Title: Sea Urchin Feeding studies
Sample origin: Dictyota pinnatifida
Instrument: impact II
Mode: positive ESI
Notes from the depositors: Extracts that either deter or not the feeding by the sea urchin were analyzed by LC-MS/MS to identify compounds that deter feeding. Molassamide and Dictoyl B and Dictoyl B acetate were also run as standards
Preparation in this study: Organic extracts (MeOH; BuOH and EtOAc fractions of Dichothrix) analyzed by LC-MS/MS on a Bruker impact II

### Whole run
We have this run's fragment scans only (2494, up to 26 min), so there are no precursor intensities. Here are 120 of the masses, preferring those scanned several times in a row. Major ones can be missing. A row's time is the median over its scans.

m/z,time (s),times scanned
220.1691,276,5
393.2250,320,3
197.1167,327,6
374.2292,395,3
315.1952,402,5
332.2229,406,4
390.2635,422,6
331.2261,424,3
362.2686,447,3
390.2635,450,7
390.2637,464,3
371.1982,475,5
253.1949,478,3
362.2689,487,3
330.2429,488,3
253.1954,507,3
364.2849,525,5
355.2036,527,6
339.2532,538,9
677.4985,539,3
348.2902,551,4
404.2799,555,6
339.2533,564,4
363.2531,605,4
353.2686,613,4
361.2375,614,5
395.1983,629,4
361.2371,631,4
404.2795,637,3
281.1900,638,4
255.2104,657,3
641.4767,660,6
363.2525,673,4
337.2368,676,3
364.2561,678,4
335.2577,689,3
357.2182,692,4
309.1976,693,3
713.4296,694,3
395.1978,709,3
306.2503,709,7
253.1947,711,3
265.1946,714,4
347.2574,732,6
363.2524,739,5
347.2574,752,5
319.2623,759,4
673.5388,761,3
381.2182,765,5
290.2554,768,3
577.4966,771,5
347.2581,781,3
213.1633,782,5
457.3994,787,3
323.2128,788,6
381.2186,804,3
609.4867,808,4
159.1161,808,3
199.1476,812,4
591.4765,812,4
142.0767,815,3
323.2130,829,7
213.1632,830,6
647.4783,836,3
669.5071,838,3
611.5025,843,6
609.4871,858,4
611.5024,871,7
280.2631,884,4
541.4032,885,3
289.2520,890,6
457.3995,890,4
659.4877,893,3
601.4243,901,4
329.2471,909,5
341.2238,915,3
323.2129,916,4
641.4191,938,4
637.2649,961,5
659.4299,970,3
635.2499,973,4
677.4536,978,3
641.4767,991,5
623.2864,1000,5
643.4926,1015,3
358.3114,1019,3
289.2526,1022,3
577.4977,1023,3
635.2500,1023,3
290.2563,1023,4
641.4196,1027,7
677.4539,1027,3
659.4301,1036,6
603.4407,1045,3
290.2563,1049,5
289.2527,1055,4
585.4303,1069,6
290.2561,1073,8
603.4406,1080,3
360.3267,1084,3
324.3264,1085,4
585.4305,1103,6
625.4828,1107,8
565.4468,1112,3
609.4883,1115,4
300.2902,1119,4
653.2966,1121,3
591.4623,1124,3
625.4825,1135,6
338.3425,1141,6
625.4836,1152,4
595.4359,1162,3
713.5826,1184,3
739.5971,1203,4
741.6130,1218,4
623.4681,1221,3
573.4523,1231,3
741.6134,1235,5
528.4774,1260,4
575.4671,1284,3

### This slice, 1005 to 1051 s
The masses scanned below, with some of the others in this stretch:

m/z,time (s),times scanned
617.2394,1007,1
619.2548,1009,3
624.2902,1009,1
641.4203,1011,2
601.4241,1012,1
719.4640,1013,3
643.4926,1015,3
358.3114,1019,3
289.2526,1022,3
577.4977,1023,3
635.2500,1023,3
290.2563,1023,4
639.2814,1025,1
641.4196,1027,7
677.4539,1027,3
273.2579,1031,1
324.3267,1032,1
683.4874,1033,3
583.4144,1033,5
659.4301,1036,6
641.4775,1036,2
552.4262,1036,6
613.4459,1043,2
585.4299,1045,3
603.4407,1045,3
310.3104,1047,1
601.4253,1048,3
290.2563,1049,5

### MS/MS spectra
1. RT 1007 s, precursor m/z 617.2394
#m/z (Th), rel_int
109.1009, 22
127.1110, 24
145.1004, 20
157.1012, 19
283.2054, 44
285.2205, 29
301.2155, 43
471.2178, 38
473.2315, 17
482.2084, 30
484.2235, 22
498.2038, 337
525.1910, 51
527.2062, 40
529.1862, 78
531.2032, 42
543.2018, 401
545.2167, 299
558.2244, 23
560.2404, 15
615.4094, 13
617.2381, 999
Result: Ion C36H33N4O6+, likely [M+H]+ of C36H32N4O6; structure open. Likely class: Tetrapyrroles and derivatives.
Assigned peaks: m/z 109.1009 C8H13+ | m/z 471.2178 C31H27N4O+ | m/z 525.1910 C33H25N4O3+ (C3H8O3 lost) | m/z 527.2062 C33H27N4O3+ (C3H6O3 lost) | m/z 529.1862 C32H25N4O4+ (C4H8O2 lost) | m/z 543.2018 C33H27N4O4+ (C3H6O2 lost) | m/z 545.2167 C33H29N4O4+ (C3H4O2 lost) | m/z 617.2381 precursor
Chance of each structure for C36H32N4O6 [M+H]+: 9% C=CC1=C(C)C2=CC3=NC(=CC4=NC(=CC5=NC(=CC1=N2)C(C)=C5CCC(=O)O)C(CCC(=O)O)=C4C)C(C)=C3C=CC(=O)C=O (in silico) | 3% C=CC1=C(C)C2=NC1=CC1=NC(=CC3=NC4=C(C5=NC(=C2)C(C)=C5C=CC(=O)OC)C(O)(C(=O)OC)C(=O)C4=C3C)C(CC)=C1C (in silico) | 88% none of these

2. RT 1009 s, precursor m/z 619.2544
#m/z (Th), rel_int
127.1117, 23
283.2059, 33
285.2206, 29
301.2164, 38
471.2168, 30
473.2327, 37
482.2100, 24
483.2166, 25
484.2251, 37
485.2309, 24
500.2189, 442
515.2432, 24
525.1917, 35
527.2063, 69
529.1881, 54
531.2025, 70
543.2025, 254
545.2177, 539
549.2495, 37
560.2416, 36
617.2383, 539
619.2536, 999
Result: Ion C36H35N4O6+, likely [M+H]+ of C36H34N4O6; structure open.
Assigned peaks: m/z 283.2059 C20H27O+ | m/z 482.2100 C34H28NO2+ | m/z 484.2251 C34H30NO2+ | m/z 525.1917 C33H25N4O3+ | m/z 527.2063 C33H27N4O3+ (C3H8O3 lost) | m/z 531.2025 C32H27N4O4+ (C4H8O2 lost) | m/z 543.2025 C33H27N4O4+ (C3H8O2 lost) | m/z 545.2177 C33H29N4O4+ (C3H6O2 lost) | m/z 549.2495 C33H33N4O4+ (C3H2O2 lost) | m/z 619.2536 precursor

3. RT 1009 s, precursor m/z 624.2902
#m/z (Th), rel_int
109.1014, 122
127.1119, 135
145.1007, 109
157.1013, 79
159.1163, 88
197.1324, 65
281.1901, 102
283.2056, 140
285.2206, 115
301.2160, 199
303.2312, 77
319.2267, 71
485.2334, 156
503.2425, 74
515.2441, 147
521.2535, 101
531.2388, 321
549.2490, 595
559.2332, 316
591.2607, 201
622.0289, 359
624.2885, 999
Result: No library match. Formula: undetermined. Low-mass fragments fit 109.1014 C8H13+.

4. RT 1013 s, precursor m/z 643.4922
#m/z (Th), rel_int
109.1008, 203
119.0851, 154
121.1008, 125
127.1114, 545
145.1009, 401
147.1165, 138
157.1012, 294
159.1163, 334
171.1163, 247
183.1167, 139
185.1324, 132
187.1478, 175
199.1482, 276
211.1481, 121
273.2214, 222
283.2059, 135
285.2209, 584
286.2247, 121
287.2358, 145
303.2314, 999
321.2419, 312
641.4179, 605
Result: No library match. Formula: undetermined. Low-mass fragments fit 119.0851 C9H11+, 109.1008 C8H13+.

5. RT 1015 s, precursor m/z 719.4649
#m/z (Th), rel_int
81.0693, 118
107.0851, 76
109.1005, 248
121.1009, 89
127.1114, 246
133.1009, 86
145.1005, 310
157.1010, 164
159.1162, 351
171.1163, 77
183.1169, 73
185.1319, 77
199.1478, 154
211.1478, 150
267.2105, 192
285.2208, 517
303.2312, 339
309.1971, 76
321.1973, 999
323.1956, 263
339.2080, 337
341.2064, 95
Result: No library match. Candidate ion formulas, none certain: C41H68O8P+, score 0.59. If right, neutral C41H67O8P, [M+H]+. Under C41H68O8P+: assigned ions: 341.2064 C15H34O6P+, 339.2080 C19H32O3P+, 303.2312 C20H31O2+, 285.2208 C20H29O+, 267.2105 C20H27+, 109.1005 C8H13+, 107.0851 C8H11+, 81.0693 C6H9+.

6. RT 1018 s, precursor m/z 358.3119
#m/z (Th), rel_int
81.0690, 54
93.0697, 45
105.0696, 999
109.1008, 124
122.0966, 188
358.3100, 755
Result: Ion C24H40NO+, likely [M+H]+ of C24H39NO; structure open.
Assigned peaks: m/z 81.0690 C6H9+ | m/z 93.0697 C7H9+ | m/z 105.0696 C8H9+ | m/z 109.1008 C8H13+ | m/z 122.0966 C8H12N+ | m/z 358.3100 precursor

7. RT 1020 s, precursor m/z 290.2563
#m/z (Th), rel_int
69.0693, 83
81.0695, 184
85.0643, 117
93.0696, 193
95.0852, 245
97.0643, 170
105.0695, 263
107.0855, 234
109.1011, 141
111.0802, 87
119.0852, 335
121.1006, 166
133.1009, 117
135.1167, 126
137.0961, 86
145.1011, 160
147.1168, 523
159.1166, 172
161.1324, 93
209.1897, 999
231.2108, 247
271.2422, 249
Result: Tentative composition C20H33O+. What was isolated is the M+1 isotope of that ion.

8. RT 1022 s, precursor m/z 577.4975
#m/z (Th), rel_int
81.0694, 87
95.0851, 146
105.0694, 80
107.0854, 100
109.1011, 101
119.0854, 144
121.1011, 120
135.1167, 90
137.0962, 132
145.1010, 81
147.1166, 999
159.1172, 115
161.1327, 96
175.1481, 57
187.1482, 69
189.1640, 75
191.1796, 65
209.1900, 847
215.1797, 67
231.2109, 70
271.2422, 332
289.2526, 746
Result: Tentative composition C40H65O2+.
Assigned peaks: m/z 81.0694 C6H9+ | m/z 95.0851 C7H11+ | m/z 105.0694 C8H9+ | m/z 107.0854 C8H11+ | m/z 109.1011 C8H13+ | m/z 119.0854 C9H11+ | m/z 135.1167 C10H15+ | m/z 137.0962 C9H13O+ | m/z 161.1327 C12H17+ | m/z 175.1481 C13H19+ | m/z 189.1640 C14H21+ | m/z 191.1796 C14H23+ | m/z 209.1900 C14H25O+ | m/z 215.1797 C16H23+ | m/z 231.2109 C17H27+ | m/z 271.2422 C20H31+ | m/z 289.2526 C20H33O+

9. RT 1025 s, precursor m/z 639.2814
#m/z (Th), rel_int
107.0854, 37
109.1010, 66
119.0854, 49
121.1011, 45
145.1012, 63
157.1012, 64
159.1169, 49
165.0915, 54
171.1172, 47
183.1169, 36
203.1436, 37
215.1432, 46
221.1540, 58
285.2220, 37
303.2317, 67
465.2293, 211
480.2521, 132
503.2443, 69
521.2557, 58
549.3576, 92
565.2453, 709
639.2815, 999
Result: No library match. Formula: undetermined. Low-mass fragments fit 119.0854 C9H11+, 109.1010 C8H13+, 107.0854 C8H11+.

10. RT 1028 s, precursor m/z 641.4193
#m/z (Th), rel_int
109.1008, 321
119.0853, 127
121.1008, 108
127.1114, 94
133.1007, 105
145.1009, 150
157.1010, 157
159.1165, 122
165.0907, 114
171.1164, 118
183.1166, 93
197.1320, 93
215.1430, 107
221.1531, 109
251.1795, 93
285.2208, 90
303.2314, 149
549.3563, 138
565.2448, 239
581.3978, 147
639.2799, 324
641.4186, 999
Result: Ion C42H57O5+, likely [M+H]+ of C42H56O5; structure open. This scan alone may not settle the call.
Assigned peaks: m/z 109.1008 C8H13+ | m/z 119.0853 C9H11+ | m/z 165.0907 C10H13O2+ | m/z 215.1430 C15H19O+ | m/z 221.1531 C14H21O2+ | m/z 251.1795 C19H23+ | m/z 285.2208 C20H29O+ | m/z 303.2314 C20H31O2+ | m/z 549.3563 C35H49O5+ (C7H8 lost) | m/z 581.3978 C40H53O3+ (C2H4O2 lost) | m/z 641.4186 precursor

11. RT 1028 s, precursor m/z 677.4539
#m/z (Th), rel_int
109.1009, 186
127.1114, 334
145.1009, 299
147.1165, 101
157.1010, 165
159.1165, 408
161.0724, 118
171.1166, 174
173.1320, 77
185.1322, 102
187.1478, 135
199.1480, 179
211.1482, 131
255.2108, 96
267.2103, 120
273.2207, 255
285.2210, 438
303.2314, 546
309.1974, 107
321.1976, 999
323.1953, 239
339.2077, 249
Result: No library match. Formula: undetermined. Low-mass fragments fit 109.1009 C8H13+.

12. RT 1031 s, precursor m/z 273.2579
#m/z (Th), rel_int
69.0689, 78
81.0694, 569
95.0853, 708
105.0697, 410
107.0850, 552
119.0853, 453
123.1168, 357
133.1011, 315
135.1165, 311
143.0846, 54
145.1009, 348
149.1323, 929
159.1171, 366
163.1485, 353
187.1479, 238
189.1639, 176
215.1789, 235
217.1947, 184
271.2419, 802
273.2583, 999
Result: The ion is C20H33+.
Assigned peaks: m/z 69.0689 C5H9+ | m/z 81.0694 C6H9+ | m/z 95.0853 C7H11+ | m/z 105.0697 C8H9+ | m/z 107.0850 C8H11+ | m/z 119.0853 C9H11+ | m/z 123.1168 C9H15+ | m/z 135.1165 C10H15+ | m/z 149.1323 C11H17+ | m/z 163.1485 C12H19+ | m/z 189.1639 C14H21+ (C6H12 lost) | m/z 215.1789 C16H23+ (C4H10 lost) | m/z 217.1947 C16H25+ (C4H8 lost) | m/z 273.2583 precursor

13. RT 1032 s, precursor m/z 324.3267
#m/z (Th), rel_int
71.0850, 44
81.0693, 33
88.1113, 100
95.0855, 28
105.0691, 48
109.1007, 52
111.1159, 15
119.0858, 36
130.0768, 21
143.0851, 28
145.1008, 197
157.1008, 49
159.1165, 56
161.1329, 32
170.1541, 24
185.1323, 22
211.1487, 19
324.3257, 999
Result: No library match. Candidate ion formulas, none certain: C21H42NO+, score 0.67. If right, neutral C21H41NO, [M+H]+. Under C21H42NO+: peaks explained: 170.1541 C10H20NO+, 161.1329 C12H17+, 119.0858 C9H11+, 111.1159 C8H15+, 109.1007 C8H13+, 105.0691 C8H9+, 95.0855 C7H11+, 88.1113 C5H14N+, 81.0693 C6H9+, 71.0850 C5H11+.

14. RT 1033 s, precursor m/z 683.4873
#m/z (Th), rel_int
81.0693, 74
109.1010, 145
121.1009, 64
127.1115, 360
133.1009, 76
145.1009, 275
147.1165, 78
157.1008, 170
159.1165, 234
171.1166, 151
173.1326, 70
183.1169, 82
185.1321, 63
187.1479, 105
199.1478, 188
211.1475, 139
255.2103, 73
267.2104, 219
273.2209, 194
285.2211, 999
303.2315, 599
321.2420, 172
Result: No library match. Candidate ion formulas, none certain: C42H67O7+, score 0.75. If right, neutral C42H66O7, [M+H]+. Under C42H67O7+: assigned ions: 321.2420 C20H33O3+, 303.2315 C20H31O2+, 285.2211 C20H29O+, 273.2209 C19H29O+, 267.2104 C20H27+, 255.2103 C19H27+, 109.1010 C8H13+, 81.0693 C6H9+.

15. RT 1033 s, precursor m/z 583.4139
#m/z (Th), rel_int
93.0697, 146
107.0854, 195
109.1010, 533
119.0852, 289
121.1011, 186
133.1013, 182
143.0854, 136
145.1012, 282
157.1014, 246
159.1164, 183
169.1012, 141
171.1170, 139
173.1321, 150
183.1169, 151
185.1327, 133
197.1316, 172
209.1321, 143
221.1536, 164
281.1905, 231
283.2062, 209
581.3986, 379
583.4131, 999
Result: Ion C40H55O3+, likely [M+H]+ of C40H54O3; structure open. Likely class: Prenol lipids.
Assigned peaks: m/z 93.0697 C7H9+ | m/z 107.0854 C8H11+ | m/z 109.1010 C8H13+ | m/z 119.0852 C9H11+ | m/z 209.1321 C16H17+ | m/z 221.1536 C14H21O2+ | m/z 281.1905 C20H25O+ | m/z 283.2062 C20H27O+ | m/z 583.4131 precursor

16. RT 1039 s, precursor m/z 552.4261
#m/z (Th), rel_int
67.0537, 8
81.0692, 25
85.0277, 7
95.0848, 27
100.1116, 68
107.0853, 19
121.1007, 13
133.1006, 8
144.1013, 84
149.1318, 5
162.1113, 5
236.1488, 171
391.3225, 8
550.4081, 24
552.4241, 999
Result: [M+H]+ of LDGTS 22:3, C32H57NO6 (rule-based lipid annotation). The chain is known only by its carbons and double bonds.
Assigned peaks: m/z 67.0537 C5H7+ | m/z 81.0692 C6H9+ | m/z 85.0277 C4H5O2+ | m/z 95.0848 C7H11+ | m/z 100.1116 C6H14N+ | m/z 107.0853 C8H11+ | m/z 144.1013 C7H14NO2+ | m/z 236.1488 C10H22NO5+ | m/z 552.4241 precursor

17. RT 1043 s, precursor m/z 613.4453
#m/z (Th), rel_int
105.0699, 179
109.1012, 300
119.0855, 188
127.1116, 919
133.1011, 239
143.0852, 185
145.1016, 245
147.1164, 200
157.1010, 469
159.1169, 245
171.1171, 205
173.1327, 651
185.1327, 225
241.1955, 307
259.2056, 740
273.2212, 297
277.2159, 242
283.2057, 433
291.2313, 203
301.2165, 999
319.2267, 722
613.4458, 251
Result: Tentative composition C38H61O6+.
Assigned peaks: m/z 105.0699 C8H9+ | m/z 109.1012 C8H13+ | m/z 119.0855 C9H11+ | m/z 241.1955 C18H25+ | m/z 259.2056 C18H27O+ | m/z 273.2212 C19H29O+ | m/z 277.2159 C18H29O2+ | m/z 283.2057 C20H27O+ | m/z 291.2313 C19H31O2+ | m/z 301.2165 C20H29O2+ | m/z 319.2267 C20H31O3+ | m/z 613.4458 precursor

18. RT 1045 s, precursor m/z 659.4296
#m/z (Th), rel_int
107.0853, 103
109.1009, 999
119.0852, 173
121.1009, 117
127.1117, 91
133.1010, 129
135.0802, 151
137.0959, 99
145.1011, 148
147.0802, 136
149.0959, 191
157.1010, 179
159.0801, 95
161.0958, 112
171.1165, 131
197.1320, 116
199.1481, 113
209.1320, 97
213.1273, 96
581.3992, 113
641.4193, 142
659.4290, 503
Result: Neutral formula C42H58O6 ([M+H]+); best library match Fucoxanthin, SMILES CC(=O)OC1CC(C)(C)C(=C=CC(C)=CC=CC(C)=CC=CC=C(C)C=CC=C(C)C(=O)CC23OC2(C)CC(O)CC3(C)C)C(C)(O)C1.
Assigned peaks: m/z 107.0853 C8H11+ | m/z 109.1009 C8H13+ | m/z 119.0852 C9H11+ | m/z 135.0802 C9H11O+ | m/z 137.0959 C9H13O+ | m/z 147.0802 C10H11O+ | m/z 149.0959 C10H13O+ | m/z 159.0801 C11H11O+ | m/z 161.0958 C11H13O+ | m/z 209.1320 C16H17+ | m/z 213.1273 C15H17O+ | m/z 659.4290 precursor

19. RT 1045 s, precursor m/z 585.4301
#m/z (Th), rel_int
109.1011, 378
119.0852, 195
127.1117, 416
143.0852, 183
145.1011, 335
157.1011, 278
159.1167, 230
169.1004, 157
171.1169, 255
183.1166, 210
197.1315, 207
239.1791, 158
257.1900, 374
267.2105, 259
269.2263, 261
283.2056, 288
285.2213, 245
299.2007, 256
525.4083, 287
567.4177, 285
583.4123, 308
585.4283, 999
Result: The ion is C40H57O3+.
Assigned peaks: m/z 109.1011 C8H13+ | m/z 119.0852 C9H11+ | m/z 239.1791 C18H23+ | m/z 257.1900 C18H25O+ | m/z 267.2105 C20H27+ | m/z 269.2263 C20H29+ | m/z 283.2056 C20H27O+ | m/z 285.2213 C20H29O+ | m/z 299.2007 C20H27O2+ | m/z 525.4083 C38H53O+ (C2H4O2 lost) | m/z 567.4177 C40H55O2+ (H2O lost) | m/z 585.4283 precursor

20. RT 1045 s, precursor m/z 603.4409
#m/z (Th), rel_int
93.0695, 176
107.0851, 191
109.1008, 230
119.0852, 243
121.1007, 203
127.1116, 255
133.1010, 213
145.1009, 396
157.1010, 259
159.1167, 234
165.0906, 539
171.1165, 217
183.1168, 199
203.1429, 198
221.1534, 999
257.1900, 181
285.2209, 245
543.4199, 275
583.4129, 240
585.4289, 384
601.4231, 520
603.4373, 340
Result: Tentative composition C40H59O4+.
Assigned peaks: m/z 93.0695 C7H9+ | m/z 107.0851 C8H11+ | m/z 109.1008 C8H13+ | m/z 119.0852 C9H11+ | m/z 165.0906 C10H13O2+ | m/z 203.1429 C14H19O+ | m/z 221.1534 C14H21O2+ | m/z 257.1900 C18H25O+ | m/z 285.2209 C20H29O+ | m/z 543.4199 C38H55O2+ (C2H4O2 lost) | m/z 585.4289 C40H57O3+ (H2O lost) | m/z 603.4373 precursor

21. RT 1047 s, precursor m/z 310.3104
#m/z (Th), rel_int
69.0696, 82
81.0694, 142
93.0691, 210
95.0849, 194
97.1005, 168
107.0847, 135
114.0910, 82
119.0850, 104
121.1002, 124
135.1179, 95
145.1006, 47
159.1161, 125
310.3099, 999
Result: Tentative composition C20H40NO+.
Assigned peaks: m/z 69.0696 C5H9+ | m/z 81.0694 C6H9+ | m/z 93.0691 C7H9+ | m/z 95.0849 C7H11+ | m/z 97.1005 C7H13+ | m/z 107.0847 C8H11+ | m/z 114.0910 C6H12NO+ | m/z 119.0850 C9H11+ | m/z 310.3099 precursor

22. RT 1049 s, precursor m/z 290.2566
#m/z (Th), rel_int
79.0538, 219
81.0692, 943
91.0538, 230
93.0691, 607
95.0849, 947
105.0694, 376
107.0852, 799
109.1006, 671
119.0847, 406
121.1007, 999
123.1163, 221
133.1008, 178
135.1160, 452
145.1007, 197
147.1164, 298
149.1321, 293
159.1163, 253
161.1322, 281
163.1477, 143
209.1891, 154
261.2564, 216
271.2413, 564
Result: Tentative composition C20H33O+. What was isolated is the M+1 isotope of that ion.

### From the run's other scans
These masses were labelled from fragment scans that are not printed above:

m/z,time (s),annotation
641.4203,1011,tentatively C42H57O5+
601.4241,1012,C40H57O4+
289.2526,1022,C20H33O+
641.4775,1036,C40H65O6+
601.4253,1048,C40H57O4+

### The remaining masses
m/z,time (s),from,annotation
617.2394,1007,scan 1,probably C36H32N4O6 [M+H]+
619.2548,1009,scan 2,probably C36H34N4O6 [M+H]+
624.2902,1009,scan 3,unassigned
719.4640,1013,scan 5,unassigned
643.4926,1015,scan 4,unassigned
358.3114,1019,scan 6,probably C24H39NO [M+H]+
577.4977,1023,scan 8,tentatively C40H65O2+
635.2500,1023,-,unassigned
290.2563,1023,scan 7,perhaps an isotope peak of C20H33O+
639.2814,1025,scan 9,unassigned
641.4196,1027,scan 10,probably C42H56O5 [M+H]+
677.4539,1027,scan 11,unassigned
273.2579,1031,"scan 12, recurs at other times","C20H33+ (perhaps background, or a peak's tail)"
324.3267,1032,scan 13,unassigned
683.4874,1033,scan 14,unassigned
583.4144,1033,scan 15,probably C40H54O3 [M+H]+
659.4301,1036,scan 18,"putatively Fucoxanthin, C42H58O6 [M+H]+"
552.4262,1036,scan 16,"LDGTS 22:3, C32H57NO6 [M+H]+"
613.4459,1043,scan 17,tentatively C38H61O6+
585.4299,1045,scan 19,C40H57O3+
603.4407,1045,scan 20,tentatively C40H59O4+
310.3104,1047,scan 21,tentatively C20H40NO+
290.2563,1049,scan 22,perhaps an isotope peak of C20H33O+